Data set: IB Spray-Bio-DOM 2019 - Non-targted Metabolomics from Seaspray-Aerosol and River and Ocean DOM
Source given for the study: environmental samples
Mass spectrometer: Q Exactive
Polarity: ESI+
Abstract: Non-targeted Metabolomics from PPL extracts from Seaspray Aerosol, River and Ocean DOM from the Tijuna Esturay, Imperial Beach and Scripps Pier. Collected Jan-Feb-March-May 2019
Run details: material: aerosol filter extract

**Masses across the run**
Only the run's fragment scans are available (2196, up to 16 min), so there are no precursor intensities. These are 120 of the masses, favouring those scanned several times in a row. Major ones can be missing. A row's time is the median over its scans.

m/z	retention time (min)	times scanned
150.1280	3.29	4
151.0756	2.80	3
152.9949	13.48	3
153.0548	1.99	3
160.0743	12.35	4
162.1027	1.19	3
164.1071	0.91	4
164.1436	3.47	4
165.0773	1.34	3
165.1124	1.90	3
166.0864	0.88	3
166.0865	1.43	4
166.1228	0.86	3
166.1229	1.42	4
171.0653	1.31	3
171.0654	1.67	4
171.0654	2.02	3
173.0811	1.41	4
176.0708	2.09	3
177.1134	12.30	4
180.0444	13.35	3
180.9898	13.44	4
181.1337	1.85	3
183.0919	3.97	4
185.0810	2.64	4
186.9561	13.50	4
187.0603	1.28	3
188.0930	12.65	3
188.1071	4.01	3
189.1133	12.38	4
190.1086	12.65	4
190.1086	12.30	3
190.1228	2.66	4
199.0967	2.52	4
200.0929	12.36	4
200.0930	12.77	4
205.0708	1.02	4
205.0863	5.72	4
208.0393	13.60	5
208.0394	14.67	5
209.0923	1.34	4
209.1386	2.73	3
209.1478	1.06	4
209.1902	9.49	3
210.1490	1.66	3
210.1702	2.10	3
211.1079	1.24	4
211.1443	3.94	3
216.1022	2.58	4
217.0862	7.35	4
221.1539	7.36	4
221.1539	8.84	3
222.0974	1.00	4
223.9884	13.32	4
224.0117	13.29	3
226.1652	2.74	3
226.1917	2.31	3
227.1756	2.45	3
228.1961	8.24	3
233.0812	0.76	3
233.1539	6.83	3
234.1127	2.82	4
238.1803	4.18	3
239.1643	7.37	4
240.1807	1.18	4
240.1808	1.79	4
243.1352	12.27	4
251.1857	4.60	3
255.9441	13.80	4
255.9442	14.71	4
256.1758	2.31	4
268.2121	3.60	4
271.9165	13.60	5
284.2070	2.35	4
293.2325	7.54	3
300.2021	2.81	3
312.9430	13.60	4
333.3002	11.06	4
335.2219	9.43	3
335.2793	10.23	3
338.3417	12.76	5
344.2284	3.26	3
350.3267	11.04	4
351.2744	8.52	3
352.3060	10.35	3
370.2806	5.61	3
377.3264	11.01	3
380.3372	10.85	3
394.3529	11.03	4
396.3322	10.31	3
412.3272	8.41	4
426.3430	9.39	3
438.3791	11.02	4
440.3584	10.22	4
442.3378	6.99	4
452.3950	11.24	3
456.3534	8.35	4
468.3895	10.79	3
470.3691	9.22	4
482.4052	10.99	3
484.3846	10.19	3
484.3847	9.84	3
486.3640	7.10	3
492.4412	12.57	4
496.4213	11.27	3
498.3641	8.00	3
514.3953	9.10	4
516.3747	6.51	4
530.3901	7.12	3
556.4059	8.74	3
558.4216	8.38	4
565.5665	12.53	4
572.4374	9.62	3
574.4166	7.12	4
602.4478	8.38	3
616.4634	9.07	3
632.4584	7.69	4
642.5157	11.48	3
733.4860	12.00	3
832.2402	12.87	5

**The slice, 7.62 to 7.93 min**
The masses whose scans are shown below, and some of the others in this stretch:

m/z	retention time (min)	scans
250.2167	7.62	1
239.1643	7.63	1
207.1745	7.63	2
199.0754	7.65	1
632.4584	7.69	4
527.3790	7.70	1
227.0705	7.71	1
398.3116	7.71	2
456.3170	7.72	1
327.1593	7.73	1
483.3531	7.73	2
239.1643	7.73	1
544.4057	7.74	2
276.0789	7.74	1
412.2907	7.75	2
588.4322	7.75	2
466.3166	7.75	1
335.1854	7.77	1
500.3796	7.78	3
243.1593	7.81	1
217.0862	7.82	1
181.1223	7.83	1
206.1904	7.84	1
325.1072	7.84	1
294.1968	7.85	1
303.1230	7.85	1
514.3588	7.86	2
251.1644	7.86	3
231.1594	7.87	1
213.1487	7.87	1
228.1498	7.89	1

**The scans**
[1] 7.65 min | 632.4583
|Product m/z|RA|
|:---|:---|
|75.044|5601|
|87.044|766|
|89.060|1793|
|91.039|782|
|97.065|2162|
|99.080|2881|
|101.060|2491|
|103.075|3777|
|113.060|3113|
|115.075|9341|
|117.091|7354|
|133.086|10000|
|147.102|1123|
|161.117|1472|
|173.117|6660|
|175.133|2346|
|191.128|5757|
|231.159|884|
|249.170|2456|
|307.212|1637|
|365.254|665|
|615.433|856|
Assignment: [M+NH4]+ of C30H62O12; a weak lead is CC(O)COC(C)COC(C)COC(COCC(C)OCC(C)OC(C)CO)COCC(C)OCC(C)OC(C)CO or something close to it. Confidence 0.51.
Fragment ions: m/z 615.433 C30H63O12+; m/z 307.212 C15H31O6+; m/z 249.170 C12H25O5+; m/z 231.159 C12H23O4+; m/z 191.128 C9H19O4+; m/z 175.133 C9H19O3+; m/z 173.117 C9H17O3+; m/z 161.117 C8H17O3+; m/z 147.102 C7H15O3+; m/z 133.086 C6H13O3+; m/z 117.091 C6H13O2+; m/z 115.075 C6H11O2+; m/z 113.060 C6H9O2+; m/z 103.075 C5H11O2+; m/z 101.060 C5H9O2+; m/z 99.080 C6H11O+; m/z 97.065 C6H9O+; m/z 91.039 C3H7O3+; m/z 89.060 C4H9O2+; m/z 87.044 C4H7O2+; m/z 75.044 C3H7O2+

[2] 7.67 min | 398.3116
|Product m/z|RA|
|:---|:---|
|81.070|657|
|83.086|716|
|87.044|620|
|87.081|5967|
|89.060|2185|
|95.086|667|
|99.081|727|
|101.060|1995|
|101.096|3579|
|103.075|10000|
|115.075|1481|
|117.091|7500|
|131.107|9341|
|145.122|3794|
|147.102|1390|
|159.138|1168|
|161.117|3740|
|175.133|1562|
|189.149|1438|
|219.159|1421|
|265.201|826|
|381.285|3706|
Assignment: Likely formula C19H40O7 ([M+NH4]+, ion C19H44NO7+). Confidence 0.94.
Candidates for C19H40O7 [M+NH4]+, with the chance of each: CCCCOCCOCCOCCOCCOCCOCCOCCC: 20%; other: 80%
Fragment ions: m/z 381.285 C19H41O7+; m/z 265.201 C13H29O5+; m/z 189.149 C10H21O3+; m/z 175.133 C9H19O3+; m/z 161.117 C8H17O3+; m/z 159.138 C9H19O2+; m/z 147.102 C7H15O3+; m/z 145.122 C8H17O2+; m/z 131.107 C7H15O2+; m/z 117.091 C6H13O2+; m/z 115.075 C6H11O2+; m/z 103.075 C5H11O2+; m/z 101.096 C6H13O+; m/z 101.060 C5H9O2+; m/z 99.081 C6H11O+; m/z 95.086 C7H11+; m/z 89.060 C4H9O2+; m/z 87.081 C5H11O+; m/z 87.044 C4H7O2+; m/z 83.086 C6H11+; m/z 81.070 C6H9+

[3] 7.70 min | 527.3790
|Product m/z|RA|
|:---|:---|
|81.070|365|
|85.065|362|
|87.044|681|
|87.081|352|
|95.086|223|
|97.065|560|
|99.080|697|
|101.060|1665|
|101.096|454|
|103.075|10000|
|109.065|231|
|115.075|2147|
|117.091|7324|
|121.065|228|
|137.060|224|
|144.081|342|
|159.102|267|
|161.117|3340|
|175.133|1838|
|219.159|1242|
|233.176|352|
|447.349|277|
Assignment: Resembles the [M+H]+ spectrum of PPG (8) (CC(O)COC(C)COC(C)COC(C)COC(C)COC(C)COC(C)COC(C)CO, m/z 483.3528); the precursor differs by +C2H4O. Formula C26H54O10, [M+H]+. Treat the relationship as a lead only.
Fragment ions: m/z 219.159 C11H23O4+; m/z 175.133 C9H19O3+; m/z 161.117 C8H17O3+; m/z 159.102 C8H15O3+; m/z 117.091 C6H13O2+; m/z 115.075 C6H11O2+; m/z 103.075 C5H11O2+; m/z 101.096 C6H13O+; m/z 101.060 C5H9O2+; m/z 99.080 C6H11O+

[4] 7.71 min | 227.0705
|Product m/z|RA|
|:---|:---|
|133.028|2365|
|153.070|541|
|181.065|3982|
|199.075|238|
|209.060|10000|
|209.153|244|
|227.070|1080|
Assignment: Likely formula C14H10O3 ([M+H]+, ion C14H11O3+). Confidence 0.96.
Fragment ions: m/z 227.070 C14H11O3+ (precursor); m/z 209.060 C14H9O2+; m/z 181.065 C13H9O+; m/z 153.070 C12H9+; m/z 133.028 C8H5O2+

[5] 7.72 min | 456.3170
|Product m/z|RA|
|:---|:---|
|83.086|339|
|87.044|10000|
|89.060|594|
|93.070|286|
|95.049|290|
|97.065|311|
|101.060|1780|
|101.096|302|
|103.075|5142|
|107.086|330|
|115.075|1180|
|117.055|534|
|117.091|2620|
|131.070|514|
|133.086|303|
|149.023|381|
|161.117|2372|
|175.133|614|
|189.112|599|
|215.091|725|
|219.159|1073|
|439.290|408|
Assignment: Likely formula C21H42O9 ([M+NH4]+, ion C21H46NO9+). This scan alone may not settle the call. Confidence 0.93.
Fragment ions: m/z 439.290 C21H43O9+; m/z 219.159 C11H23O4+; m/z 215.091 C10H15O5+; m/z 189.112 C9H17O4+; m/z 175.133 C9H19O3+; m/z 161.117 C8H17O3+; m/z 131.070 C6H11O3+; m/z 117.091 C6H13O2+; m/z 117.055 C5H9O3+; m/z 115.075 C6H11O2+; m/z 103.075 C5H11O2+; m/z 101.060 C5H9O2+; m/z 89.060 C4H9O2+; m/z 87.044 C4H7O2+

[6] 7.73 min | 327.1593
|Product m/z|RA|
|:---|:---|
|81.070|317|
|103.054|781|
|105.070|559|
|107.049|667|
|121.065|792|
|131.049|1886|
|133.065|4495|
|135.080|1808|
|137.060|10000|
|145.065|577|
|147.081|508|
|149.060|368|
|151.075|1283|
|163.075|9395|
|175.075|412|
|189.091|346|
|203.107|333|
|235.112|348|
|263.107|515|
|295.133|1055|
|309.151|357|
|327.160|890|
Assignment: Ion formula C20H23O4+; adduct and structure open. Confidence 1.00.
Fragment ions: m/z 327.160 C20H23O4+ (precursor); m/z 295.133 C19H19O3+; m/z 263.107 C18H15O2+; m/z 175.075 C11H11O2+; m/z 163.075 C10H11O2+; m/z 151.075 C9H11O2+; m/z 147.081 C10H11O+; m/z 145.065 C10H9O+; m/z 137.060 C8H9O2+; m/z 135.080 C9H11O+; m/z 133.065 C9H9O+; m/z 131.049 C9H7O+; m/z 121.065 C8H9O+; m/z 107.049 C7H7O+; m/z 105.070 C8H9+; m/z 103.054 C8H7+

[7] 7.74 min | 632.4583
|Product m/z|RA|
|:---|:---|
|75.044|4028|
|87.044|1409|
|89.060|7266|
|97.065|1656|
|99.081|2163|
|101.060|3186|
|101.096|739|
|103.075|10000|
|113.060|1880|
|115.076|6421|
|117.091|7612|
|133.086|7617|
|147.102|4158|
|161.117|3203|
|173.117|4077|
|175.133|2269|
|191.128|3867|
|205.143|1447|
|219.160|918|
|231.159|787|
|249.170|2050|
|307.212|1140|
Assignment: Likely formula C30H62O12 ([M+NH4]+, ion C30H66NO12+). Confidence 0.98. Likely class: Organooxygen compounds.
Fragment ions: m/z 307.212 C15H31O6+; m/z 249.170 C12H25O5+; m/z 231.159 C12H23O4+; m/z 219.160 C11H23O4+; m/z 205.143 C10H21O4+; m/z 191.128 C9H19O4+; m/z 175.133 C9H19O3+; m/z 173.117 C9H17O3+; m/z 161.117 C8H17O3+; m/z 147.102 C7H15O3+; m/z 133.086 C6H13O3+; m/z 117.091 C6H13O2+; m/z 115.076 C6H11O2+; m/z 113.060 C6H9O2+; m/z 103.075 C5H11O2+; m/z 101.096 C6H13O+; m/z 101.060 C5H9O2+; m/z 99.081 C6H11O+; m/z 97.065 C6H9O+; m/z 89.060 C4H9O2+; m/z 87.044 C4H7O2+; m/z 75.044 C3H7O2+

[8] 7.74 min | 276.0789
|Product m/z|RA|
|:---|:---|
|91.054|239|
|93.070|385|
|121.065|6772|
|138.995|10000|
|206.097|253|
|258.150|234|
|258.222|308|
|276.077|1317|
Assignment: Ion formula C15H15ClNO2+; adduct and structure open. Confidence 1.00. Likely class: Benzene and substituted derivatives.
Fragment ions: m/z 276.077 C15H15ClNO2+ (precursor); m/z 138.995 C7H4ClO+; m/z 121.065 C8H9O+

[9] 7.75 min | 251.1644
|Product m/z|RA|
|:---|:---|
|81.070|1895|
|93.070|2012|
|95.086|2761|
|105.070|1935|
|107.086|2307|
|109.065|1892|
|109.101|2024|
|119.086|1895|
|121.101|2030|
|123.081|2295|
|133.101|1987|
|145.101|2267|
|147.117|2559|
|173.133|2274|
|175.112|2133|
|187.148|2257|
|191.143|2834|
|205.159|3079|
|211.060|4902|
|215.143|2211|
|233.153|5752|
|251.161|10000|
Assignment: Neutral losses: H2O to 233.153, CH2O2 to 205.159, C2H4O2 to 191.143, CH2O2 + H2O to 187.148. By mass alone: 173.133 C13H17+, 147.117 C11H15+, 145.101 C11H13+, 133.101 C10H13+, 123.081 C8H11O+, 121.101 C9H13+, 119.086 C9H11+, 109.101 C8H13+, 109.065 C7H9O+, 107.086 C8H11+, 105.070 C8H9+, 95.086 C7H11+, 93.070 C7H9+, 81.070 C6H9+.

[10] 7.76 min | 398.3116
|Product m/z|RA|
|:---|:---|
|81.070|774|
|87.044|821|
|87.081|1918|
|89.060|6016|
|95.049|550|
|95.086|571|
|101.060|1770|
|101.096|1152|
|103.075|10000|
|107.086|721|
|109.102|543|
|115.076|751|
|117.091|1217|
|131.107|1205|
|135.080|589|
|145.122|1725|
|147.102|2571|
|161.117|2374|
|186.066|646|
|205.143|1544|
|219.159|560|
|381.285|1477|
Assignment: Likely formula C19H40O7 ([M+NH4]+, ion C19H44NO7+). Confidence 0.93.
Fragment ions: m/z 381.285 C19H41O7+; m/z 205.143 C10H21O4+; m/z 161.117 C8H17O3+; m/z 147.102 C7H15O3+; m/z 145.122 C8H17O2+; m/z 135.080 C9H11O+; m/z 131.107 C7H15O2+; m/z 117.091 C6H13O2+; m/z 115.076 C6H11O2+; m/z 109.102 C8H13+; m/z 107.086 C8H11+; m/z 103.075 C5H11O2+; m/z 101.096 C6H13O+; m/z 101.060 C5H9O2+; m/z 95.086 C7H11+; m/z 95.049 C6H7O+; m/z 89.060 C4H9O2+; m/z 87.081 C5H11O+; m/z 87.044 C4H7O2+; m/z 81.070 C6H9+

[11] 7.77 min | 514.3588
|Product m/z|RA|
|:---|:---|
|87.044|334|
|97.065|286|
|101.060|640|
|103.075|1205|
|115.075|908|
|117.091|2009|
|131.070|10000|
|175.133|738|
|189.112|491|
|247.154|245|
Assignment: Likely formula C24H48O10 ([M+NH4]+, ion C24H52NO10+). Confidence 0.98.
Candidates for C24H48O10 [M+NH4]+, with the chance of each: CC(O)COC(C)COC(C)COC(C)COC(C)COC(C)COC(C)COC(C)C(=O)O (in silico): 13%; CC(O)COC(C)COC(C)COC(C)COC(C)COC(C)COC(C)COCCC(=O)O: 10%; CC(O)COC(C)COC(C)COC(C)C(=O)OC(C)COC(C)COC(C)COC(C)CO: 4%; other: 73%
Fragment ions: m/z 189.112 C9H17O4+; m/z 175.133 C9H19O3+; m/z 131.070 C6H11O3+; m/z 117.091 C6H13O2+; m/z 115.075 C6H11O2+; m/z 103.075 C5H11O2+; m/z 101.060 C5H9O2+

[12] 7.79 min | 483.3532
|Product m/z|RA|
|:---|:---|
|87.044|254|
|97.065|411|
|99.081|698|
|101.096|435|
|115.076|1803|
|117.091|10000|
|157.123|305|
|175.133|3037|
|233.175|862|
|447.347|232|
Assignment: [M+H]+ of C24H50O9; best candidate, uncertain: PPG (8), CC(O)COC(C)COC(C)COC(C)COC(C)COC(C)COC(C)COC(C)CO. Confidence 0.63.
Candidates for C24H50O9 [M+H]+, with the chance of each: PPG (8), CC(O)COC(C)COC(C)COC(C)COC(C)COC(C)COC(C)COC(C)CO: 63%; CC(O)COC(C)COC(C)COC(C)COCC(C)OCC(C)OCC(C)OCC(C)O: 6%; OCCCOCCCOCCCOCCCOCCCOCCCOCCCOCCCO: 6%; other: 25%
Fragment ions: m/z 233.175 C12H25O4+; m/z 175.133 C9H19O3+; m/z 117.091 C6H13O2+; m/z 115.076 C6H11O2+; m/z 101.096 C6H13O+; m/z 99.081 C6H11O+; m/z 97.065 C6H9O+

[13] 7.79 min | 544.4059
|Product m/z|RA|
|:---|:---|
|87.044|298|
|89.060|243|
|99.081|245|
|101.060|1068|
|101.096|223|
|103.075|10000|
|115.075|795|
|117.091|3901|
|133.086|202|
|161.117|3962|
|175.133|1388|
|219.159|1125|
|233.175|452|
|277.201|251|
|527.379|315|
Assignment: Comes out with scan 3, and the two masses fit one molecule, C26H54O10, as [M+H]+ there and [M+NH4]+ here. That would make the ion C26H58NO10+.
Candidates for C26H54O10 [M+NH4]+, with the chance of each: CC(O)COC(C)COC(C)COC(C)COC(C)COC(C)COC(C)COC(C)COCCO (in silico): 13%; CC(CO)OCC(C)OCC(C)OCC(C)OCC(C)OCC(C)OCC(C)OCC(C)OCCO (in silico): 8%; other: 79%
Fragment ions: m/z 233.175 C12H25O4+; m/z 219.159 C11H23O4+; m/z 175.133 C9H19O3+; m/z 161.117 C8H17O3+; m/z 117.091 C6H13O2+; m/z 115.075 C6H11O2+; m/z 103.075 C5H11O2+; m/z 101.060 C5H9O2+

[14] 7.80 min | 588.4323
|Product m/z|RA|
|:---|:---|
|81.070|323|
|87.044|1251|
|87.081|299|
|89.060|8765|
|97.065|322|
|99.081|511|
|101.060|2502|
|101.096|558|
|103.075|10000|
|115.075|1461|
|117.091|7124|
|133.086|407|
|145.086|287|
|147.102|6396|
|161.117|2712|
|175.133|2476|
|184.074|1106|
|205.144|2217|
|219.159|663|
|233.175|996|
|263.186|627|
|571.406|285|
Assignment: Likely formula C28H58O11 ([M+NH4]+, ion C28H62NO11+). Confidence 0.95. Likely class: Organooxygen compounds.
Fragment ions: m/z 263.186 C13H27O5+; m/z 233.175 C12H25O4+; m/z 219.159 C11H23O4+; m/z 205.144 C10H21O4+; m/z 175.133 C9H19O3+; m/z 161.117 C8H17O3+; m/z 147.102 C7H15O3+; m/z 133.086 C6H13O3+; m/z 117.091 C6H13O2+; m/z 115.075 C6H11O2+; m/z 103.075 C5H11O2+; m/z 101.096 C6H13O+; m/z 101.060 C5H9O2+; m/z 99.081 C6H11O+; m/z 89.060 C4H9O2+; m/z 87.044 C4H7O2+

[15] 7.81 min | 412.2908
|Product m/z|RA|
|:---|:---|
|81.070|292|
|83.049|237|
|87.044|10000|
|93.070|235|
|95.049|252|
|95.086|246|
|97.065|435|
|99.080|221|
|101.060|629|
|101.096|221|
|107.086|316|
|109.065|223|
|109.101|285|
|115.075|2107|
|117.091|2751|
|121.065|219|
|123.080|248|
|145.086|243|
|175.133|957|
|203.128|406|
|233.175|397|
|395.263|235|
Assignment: Likely formula C19H38O8 ([M+NH4]+, ion C19H42NO8+). Confidence 0.93.
Candidates for C19H38O8 [M+NH4]+, with the chance of each: CC(O)COC(C)COC(C)COC(C)COC(C)COC(C)COC=O (in silico): 14%; CC(COC(C)COC(C)COC(C)COC(C)COC(C)CO)OC=O (in silico): 6%; other: 80%
Fragment ions: m/z 203.128 C10H19O4+; m/z 175.133 C9H19O3+; m/z 117.091 C6H13O2+; m/z 115.075 C6H11O2+; m/z 101.060 C5H9O2+; m/z 97.065 C6H9O+; m/z 87.044 C4H7O2+

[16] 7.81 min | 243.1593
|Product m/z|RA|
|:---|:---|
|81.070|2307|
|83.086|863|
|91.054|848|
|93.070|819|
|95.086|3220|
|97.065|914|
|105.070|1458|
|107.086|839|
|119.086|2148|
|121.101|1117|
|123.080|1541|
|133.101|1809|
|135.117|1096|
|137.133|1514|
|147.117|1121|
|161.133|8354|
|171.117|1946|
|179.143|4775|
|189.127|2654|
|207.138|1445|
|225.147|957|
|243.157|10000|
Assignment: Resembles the [M+H]+ spectrum of Dodecanedioic acid (O=C(O)CCCCCCCCCCC(=O)O, m/z 231.1591); the precursor differs by +C. Formula C13H22O4, [M+H]+. The scaffold is a hypothesis.
Fragment ions: m/z 243.157 C13H23O4+ (precursor); m/z 207.138 C13H19O2+; m/z 189.127 C13H17O+; m/z 179.143 C12H19O+; m/z 171.117 C13H15+; m/z 161.133 C12H17+; m/z 147.117 C11H15+; m/z 137.133 C10H17+; m/z 135.117 C10H15+; m/z 133.101 C10H13+; m/z 123.080 C8H11O+; m/z 121.101 C9H13+; m/z 119.086 C9H11+; m/z 107.086 C8H11+; m/z 105.070 C8H9+; m/z 97.065 C6H9O+; m/z 95.086 C7H11+; m/z 93.070 C7H9+; m/z 91.054 C7H7+; m/z 83.086 C6H11+; m/z 81.070 C6H9+

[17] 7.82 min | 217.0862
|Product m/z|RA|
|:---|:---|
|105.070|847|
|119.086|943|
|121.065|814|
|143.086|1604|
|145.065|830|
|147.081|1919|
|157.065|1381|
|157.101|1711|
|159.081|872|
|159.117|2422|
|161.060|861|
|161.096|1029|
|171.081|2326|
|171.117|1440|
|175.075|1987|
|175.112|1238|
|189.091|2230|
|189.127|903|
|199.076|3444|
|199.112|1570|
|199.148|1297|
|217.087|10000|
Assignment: Best ion formula, uncertain: C13H13O3+. The call may need more than this one scan. Confidence 0.84.
Fragment ions: m/z 217.087 C13H13O3+ (precursor); m/z 199.076 C13H11O2+; m/z 189.091 C12H13O2+; m/z 175.075 C11H11O2+; m/z 171.081 C12H11O+; m/z 161.096 C11H13O+; m/z 161.060 C10H9O2+; m/z 159.081 C11H11O+; m/z 157.065 C11H9O+; m/z 147.081 C10H11O+; m/z 145.065 C10H9O+; m/z 143.086 C11H11+; m/z 121.065 C8H9O+; m/z 119.086 C9H11+; m/z 105.070 C8H9+

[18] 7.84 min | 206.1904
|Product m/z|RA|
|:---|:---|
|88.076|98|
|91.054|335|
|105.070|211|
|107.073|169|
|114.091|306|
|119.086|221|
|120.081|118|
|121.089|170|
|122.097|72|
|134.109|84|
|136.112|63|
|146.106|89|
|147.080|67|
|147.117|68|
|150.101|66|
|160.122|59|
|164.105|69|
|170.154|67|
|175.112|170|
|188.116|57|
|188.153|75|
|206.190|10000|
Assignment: Likely formula C14H23N ([M+H]+, ion C14H24N+). Confidence 0.84.
Fragment ions: m/z 206.190 C14H24N+ (precursor); m/z 147.117 C11H15+; m/z 136.112 C9H14N+; m/z 134.109 C10H14+•; m/z 122.097 C8H12N+; m/z 121.089 C8H11N+•; m/z 120.081 C8H10N+; m/z 119.086 C9H11+; m/z 107.073 C7H9N+•; m/z 105.070 C8H9+; m/z 91.054 C7H7+

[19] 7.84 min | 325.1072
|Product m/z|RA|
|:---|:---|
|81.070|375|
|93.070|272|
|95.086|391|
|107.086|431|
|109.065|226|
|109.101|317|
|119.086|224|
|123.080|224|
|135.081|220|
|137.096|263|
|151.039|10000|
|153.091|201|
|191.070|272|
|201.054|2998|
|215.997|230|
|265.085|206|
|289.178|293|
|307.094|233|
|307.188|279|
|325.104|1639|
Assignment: Ion formula C19H17O5+; adduct and structure open. Confidence 1.00.
Fragment ions: m/z 325.104 C19H17O5+ (precursor); m/z 201.054 C12H9O3+; m/z 151.039 C8H7O3+; m/z 107.086 C8H11+

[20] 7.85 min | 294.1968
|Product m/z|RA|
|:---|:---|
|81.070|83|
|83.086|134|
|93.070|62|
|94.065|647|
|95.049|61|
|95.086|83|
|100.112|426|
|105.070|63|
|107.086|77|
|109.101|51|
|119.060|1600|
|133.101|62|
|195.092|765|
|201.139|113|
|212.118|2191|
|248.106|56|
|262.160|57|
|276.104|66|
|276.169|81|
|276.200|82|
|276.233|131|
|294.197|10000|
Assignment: Likely formula C19H23N3 ([M+H]+, ion C19H24N3+). Confidence 0.97. Likely class: Benzene and substituted derivatives.
Candidates for C19H23N3 [M+H]+, with the chance of each: 2-cyclohexyl-1,3-diphenylguanidine, c1ccc(NC(=NC2CCCCC2)Nc2ccccc2)cc1: 30%; other: 70%
Fragment ions: m/z 294.197 C19H24N3+ (precursor); m/z 212.118 C13H14N3+; m/z 201.139 C13H17N2+; m/z 195.092 C13H11N2+; m/z 119.060 C7H7N2+; m/z 100.112 C6H14N+; m/z 94.065 C6H8N+; m/z 83.086 C6H11+

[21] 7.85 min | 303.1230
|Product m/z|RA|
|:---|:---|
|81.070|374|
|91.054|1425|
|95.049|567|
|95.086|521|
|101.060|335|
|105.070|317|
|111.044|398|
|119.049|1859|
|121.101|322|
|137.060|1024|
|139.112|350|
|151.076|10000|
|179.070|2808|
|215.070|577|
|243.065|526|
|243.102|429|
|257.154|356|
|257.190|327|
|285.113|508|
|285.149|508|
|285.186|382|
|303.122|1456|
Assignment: Likely formula C17H18O5 ([M+H]+, ion C17H19O5+). Confidence 0.94.
Candidates for C17H18O5 [M+H]+, with the chance of each: 1,2-bis(4-hydroxy-3-methoxyphenyl)propan-1-one, COc1cc(C(=O)C(C)c2ccc(O)c(OC)c2)ccc1O: 11%; other: 89%
Fragment ions: m/z 303.122 C17H19O5+ (precursor); m/z 285.113 C17H17O4+; m/z 243.102 C15H15O3+; m/z 243.065 C14H11O4+; m/z 215.070 C13H11O3+; m/z 179.070 C10H11O3+; m/z 151.076 C9H11O2+; m/z 137.060 C8H9O2+; m/z 119.049 C8H7O+; m/z 95.086 C7H11+; m/z 95.049 C6H7O+; m/z 91.054 C7H7+

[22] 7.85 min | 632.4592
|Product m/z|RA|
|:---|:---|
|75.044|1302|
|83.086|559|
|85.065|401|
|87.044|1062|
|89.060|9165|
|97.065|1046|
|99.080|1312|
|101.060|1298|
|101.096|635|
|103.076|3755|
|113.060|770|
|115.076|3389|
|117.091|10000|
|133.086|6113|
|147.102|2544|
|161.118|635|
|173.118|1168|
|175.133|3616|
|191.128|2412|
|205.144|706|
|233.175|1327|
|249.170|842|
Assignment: Likely formula C30H62O12 ([M+NH4]+, ion C30H66NO12+). Confidence 0.96.
Fragment ions: m/z 249.170 C12H25O5+; m/z 233.175 C12H25O4+; m/z 205.144 C10H21O4+; m/z 191.128 C9H19O4+; m/z 175.133 C9H19O3+; m/z 173.118 C9H17O3+; m/z 161.118 C8H17O3+; m/z 147.102 C7H15O3+; m/z 133.086 C6H13O3+; m/z 117.091 C6H13O2+; m/z 115.076 C6H11O2+; m/z 113.060 C6H9O2+; m/z 103.076 C5H11O2+; m/z 101.096 C6H13O+; m/z 101.060 C5H9O2+; m/z 99.080 C6H11O+; m/z 97.065 C6H9O+; m/z 89.060 C4H9O2+; m/z 87.044 C4H7O2+; m/z 85.065 C5H9O+; m/z 83.086 C6H11+; m/z 75.044 C3H7O2+

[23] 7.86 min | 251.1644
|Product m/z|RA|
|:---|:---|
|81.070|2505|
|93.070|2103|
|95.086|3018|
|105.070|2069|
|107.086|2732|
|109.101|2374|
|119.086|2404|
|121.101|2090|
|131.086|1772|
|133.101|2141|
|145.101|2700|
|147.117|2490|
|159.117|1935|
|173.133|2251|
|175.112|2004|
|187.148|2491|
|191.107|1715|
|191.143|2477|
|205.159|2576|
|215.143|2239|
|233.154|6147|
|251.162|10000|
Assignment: Tentative: 3a-hydroxy-3,5a,9-trimethyl-2H,3H,3aH,4H,5H,5aH,6H,7H,8H,9bH-naphtho[1,2-b]furan-2-one (C15H22O3, [M+H]+), C1CC2(C)CCCC(C)=C2C2OC(=O)C(C)C12O, or a close isomer.
Fragment ions: m/z 251.162 C15H23O3+ (precursor); m/z 233.154 C15H21O2+; m/z 215.143 C15H19O+; m/z 205.159 C14H21O+; m/z 187.148 C14H19+; m/z 159.117 C12H15+; m/z 147.117 C11H15+; m/z 145.101 C11H13+; m/z 133.101 C10H13+; m/z 131.086 C10H11+; m/z 121.101 C9H13+; m/z 119.086 C9H11+; m/z 109.101 C8H13+; m/z 107.086 C8H11+; m/z 105.070 C8H9+; m/z 95.086 C7H11+; m/z 93.070 C7H9+; m/z 81.070 C6H9+

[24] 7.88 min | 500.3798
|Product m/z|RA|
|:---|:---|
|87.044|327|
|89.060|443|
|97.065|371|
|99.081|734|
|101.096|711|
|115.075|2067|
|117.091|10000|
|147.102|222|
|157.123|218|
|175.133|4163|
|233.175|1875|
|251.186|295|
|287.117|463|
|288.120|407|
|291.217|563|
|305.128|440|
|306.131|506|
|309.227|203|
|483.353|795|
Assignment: Elutes with scan 12, and the two masses fit one molecule, C24H50O9, as [M+H]+ there and [M+NH4]+ here. Likely PPG (8), CC(O)COC(C)COC(C)COC(C)COC(C)COC(C)COC(C)COC(C)CO (C24H50O9, [M+NH4]+). Confidence 0.76.
Candidates for C24H50O9 [M+NH4]+, with the chance of each: PPG (8), CC(O)COC(C)COC(C)COC(C)COC(C)COC(C)COC(C)COC(C)CO: 76%; OCCCOCCCOCCCOCCCOCCCOCCCOCCCOCCCO: 5%; CC(O)COC(C)COC(C)COC(C)COCC(C)OCC(C)OCC(C)OCC(C)O: 4%; other: 15%
Fragment ions: m/z 483.353 C24H51O9+; m/z 233.175 C12H25O4+; m/z 175.133 C9H19O3+; m/z 117.091 C6H13O2+; m/z 115.075 C6H11O2+; m/z 101.096 C6H13O+; m/z 99.081 C6H11O+; m/z 89.060 C4H9O2+ (piece *COC(C)CO)

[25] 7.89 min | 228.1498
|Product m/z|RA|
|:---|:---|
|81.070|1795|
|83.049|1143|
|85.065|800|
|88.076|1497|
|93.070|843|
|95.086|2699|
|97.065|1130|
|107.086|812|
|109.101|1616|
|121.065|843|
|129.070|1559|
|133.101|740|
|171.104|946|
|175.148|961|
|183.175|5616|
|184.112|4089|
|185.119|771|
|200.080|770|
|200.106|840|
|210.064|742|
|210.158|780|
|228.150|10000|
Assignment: Best ion formula, uncertain: C14H18N3+. Confidence 0.59.
Fragment ions: m/z 228.150 C14H18N3+ (precursor); m/z 185.119 C13H15N+•; m/z 184.112 C13H14N+; m/z 171.104 C12H13N+•; m/z 133.101 C10H13+; m/z 129.070 C10H9+; m/z 109.101 C8H13+; m/z 107.086 C8H11+; m/z 95.086 C7H11+; m/z 93.070 C7H9+; m/z 81.070 C6H9+

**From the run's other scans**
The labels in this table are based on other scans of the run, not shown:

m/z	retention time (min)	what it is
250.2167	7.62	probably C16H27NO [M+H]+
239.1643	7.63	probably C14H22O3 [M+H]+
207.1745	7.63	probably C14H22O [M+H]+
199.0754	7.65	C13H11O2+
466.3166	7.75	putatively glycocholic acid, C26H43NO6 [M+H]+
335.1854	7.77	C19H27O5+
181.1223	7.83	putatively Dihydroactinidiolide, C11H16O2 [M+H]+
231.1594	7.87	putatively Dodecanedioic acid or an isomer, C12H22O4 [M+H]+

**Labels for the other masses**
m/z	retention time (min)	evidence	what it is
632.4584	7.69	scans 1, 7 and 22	tentatively CC(O)COC(C)COC(C)COC(COCC(C)OCC(C)OC(C)CO)COCC(C)OCC(C)OC(C)CO or an isomer, C30H62O12 [M+NH4]+, usually a lab contaminant
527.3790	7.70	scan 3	probably C26H54O10 [M+H]+
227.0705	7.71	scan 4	probably C14H10O3 [M+H]+
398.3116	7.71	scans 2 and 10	probably C19H40O7 [M+NH4]+, in a PEG-type series, so probably a contaminant
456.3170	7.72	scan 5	probably C21H42O9 [M+NH4]+
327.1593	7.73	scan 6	C20H23O4+
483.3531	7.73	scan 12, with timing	probably [M+H]+ of the molecule that gives 500.3796 (likely PPG (8)), usually a lab contaminant
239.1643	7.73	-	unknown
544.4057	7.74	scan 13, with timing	probably [M+NH4]+ of the molecule that gives 527.3790 (C26H54O10)
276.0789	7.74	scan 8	C15H15ClNO2+
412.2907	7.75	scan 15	probably C19H38O8 [M+NH4]+
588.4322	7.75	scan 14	probably C28H58O11 [M+NH4]+, in a PEG-type series, so probably a contaminant
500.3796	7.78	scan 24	likely PPG (8), C24H50O9 [M+NH4]+, usually a lab contaminant
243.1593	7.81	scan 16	probably C13H22O4 [M+H]+
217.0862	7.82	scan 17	tentatively C13H13O3+
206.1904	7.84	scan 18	probably C14H23N [M+H]+
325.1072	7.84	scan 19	C19H17O5+
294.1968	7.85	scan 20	probably C19H23N3 [M+H]+
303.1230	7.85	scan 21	probably C17H18O5 [M+H]+
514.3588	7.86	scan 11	probably C24H48O10 [M+NH4]+
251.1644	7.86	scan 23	tentatively 3a-hydroxy-3,5a,9-trimethyl-2H,3H,3aH,4H,5H,5aH,6H,7H,8H,9bH-naphtho[1,2-b]furan-2-one or an isomer, C15H22O3 [M+H]+
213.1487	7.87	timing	probably [M+H-H2O]+ of the molecule that gives 231.1594 (putatively Dodecanedioic acid or an isomer)
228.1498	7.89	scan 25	tentatively C14H18N3+

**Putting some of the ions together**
- At 7.70 min, 2 masses probably come from one molecule, C26H54O10: 527.3790 [M+H]+ and 544.4057 [M+NH4]+.
- At 7.78 min, 2 masses probably come from one molecule, likely PPG (8) (C24H50O9), usually a lab contaminant: 500.3796 [M+NH4]+ and 483.3531 [M+H]+.
- At 7.87 min, 2 masses probably come from one molecule, putatively Dodecanedioic acid or an isomer (C12H22O4): 231.1594 [M+H]+ and 213.1487 [M+H-H2O]+.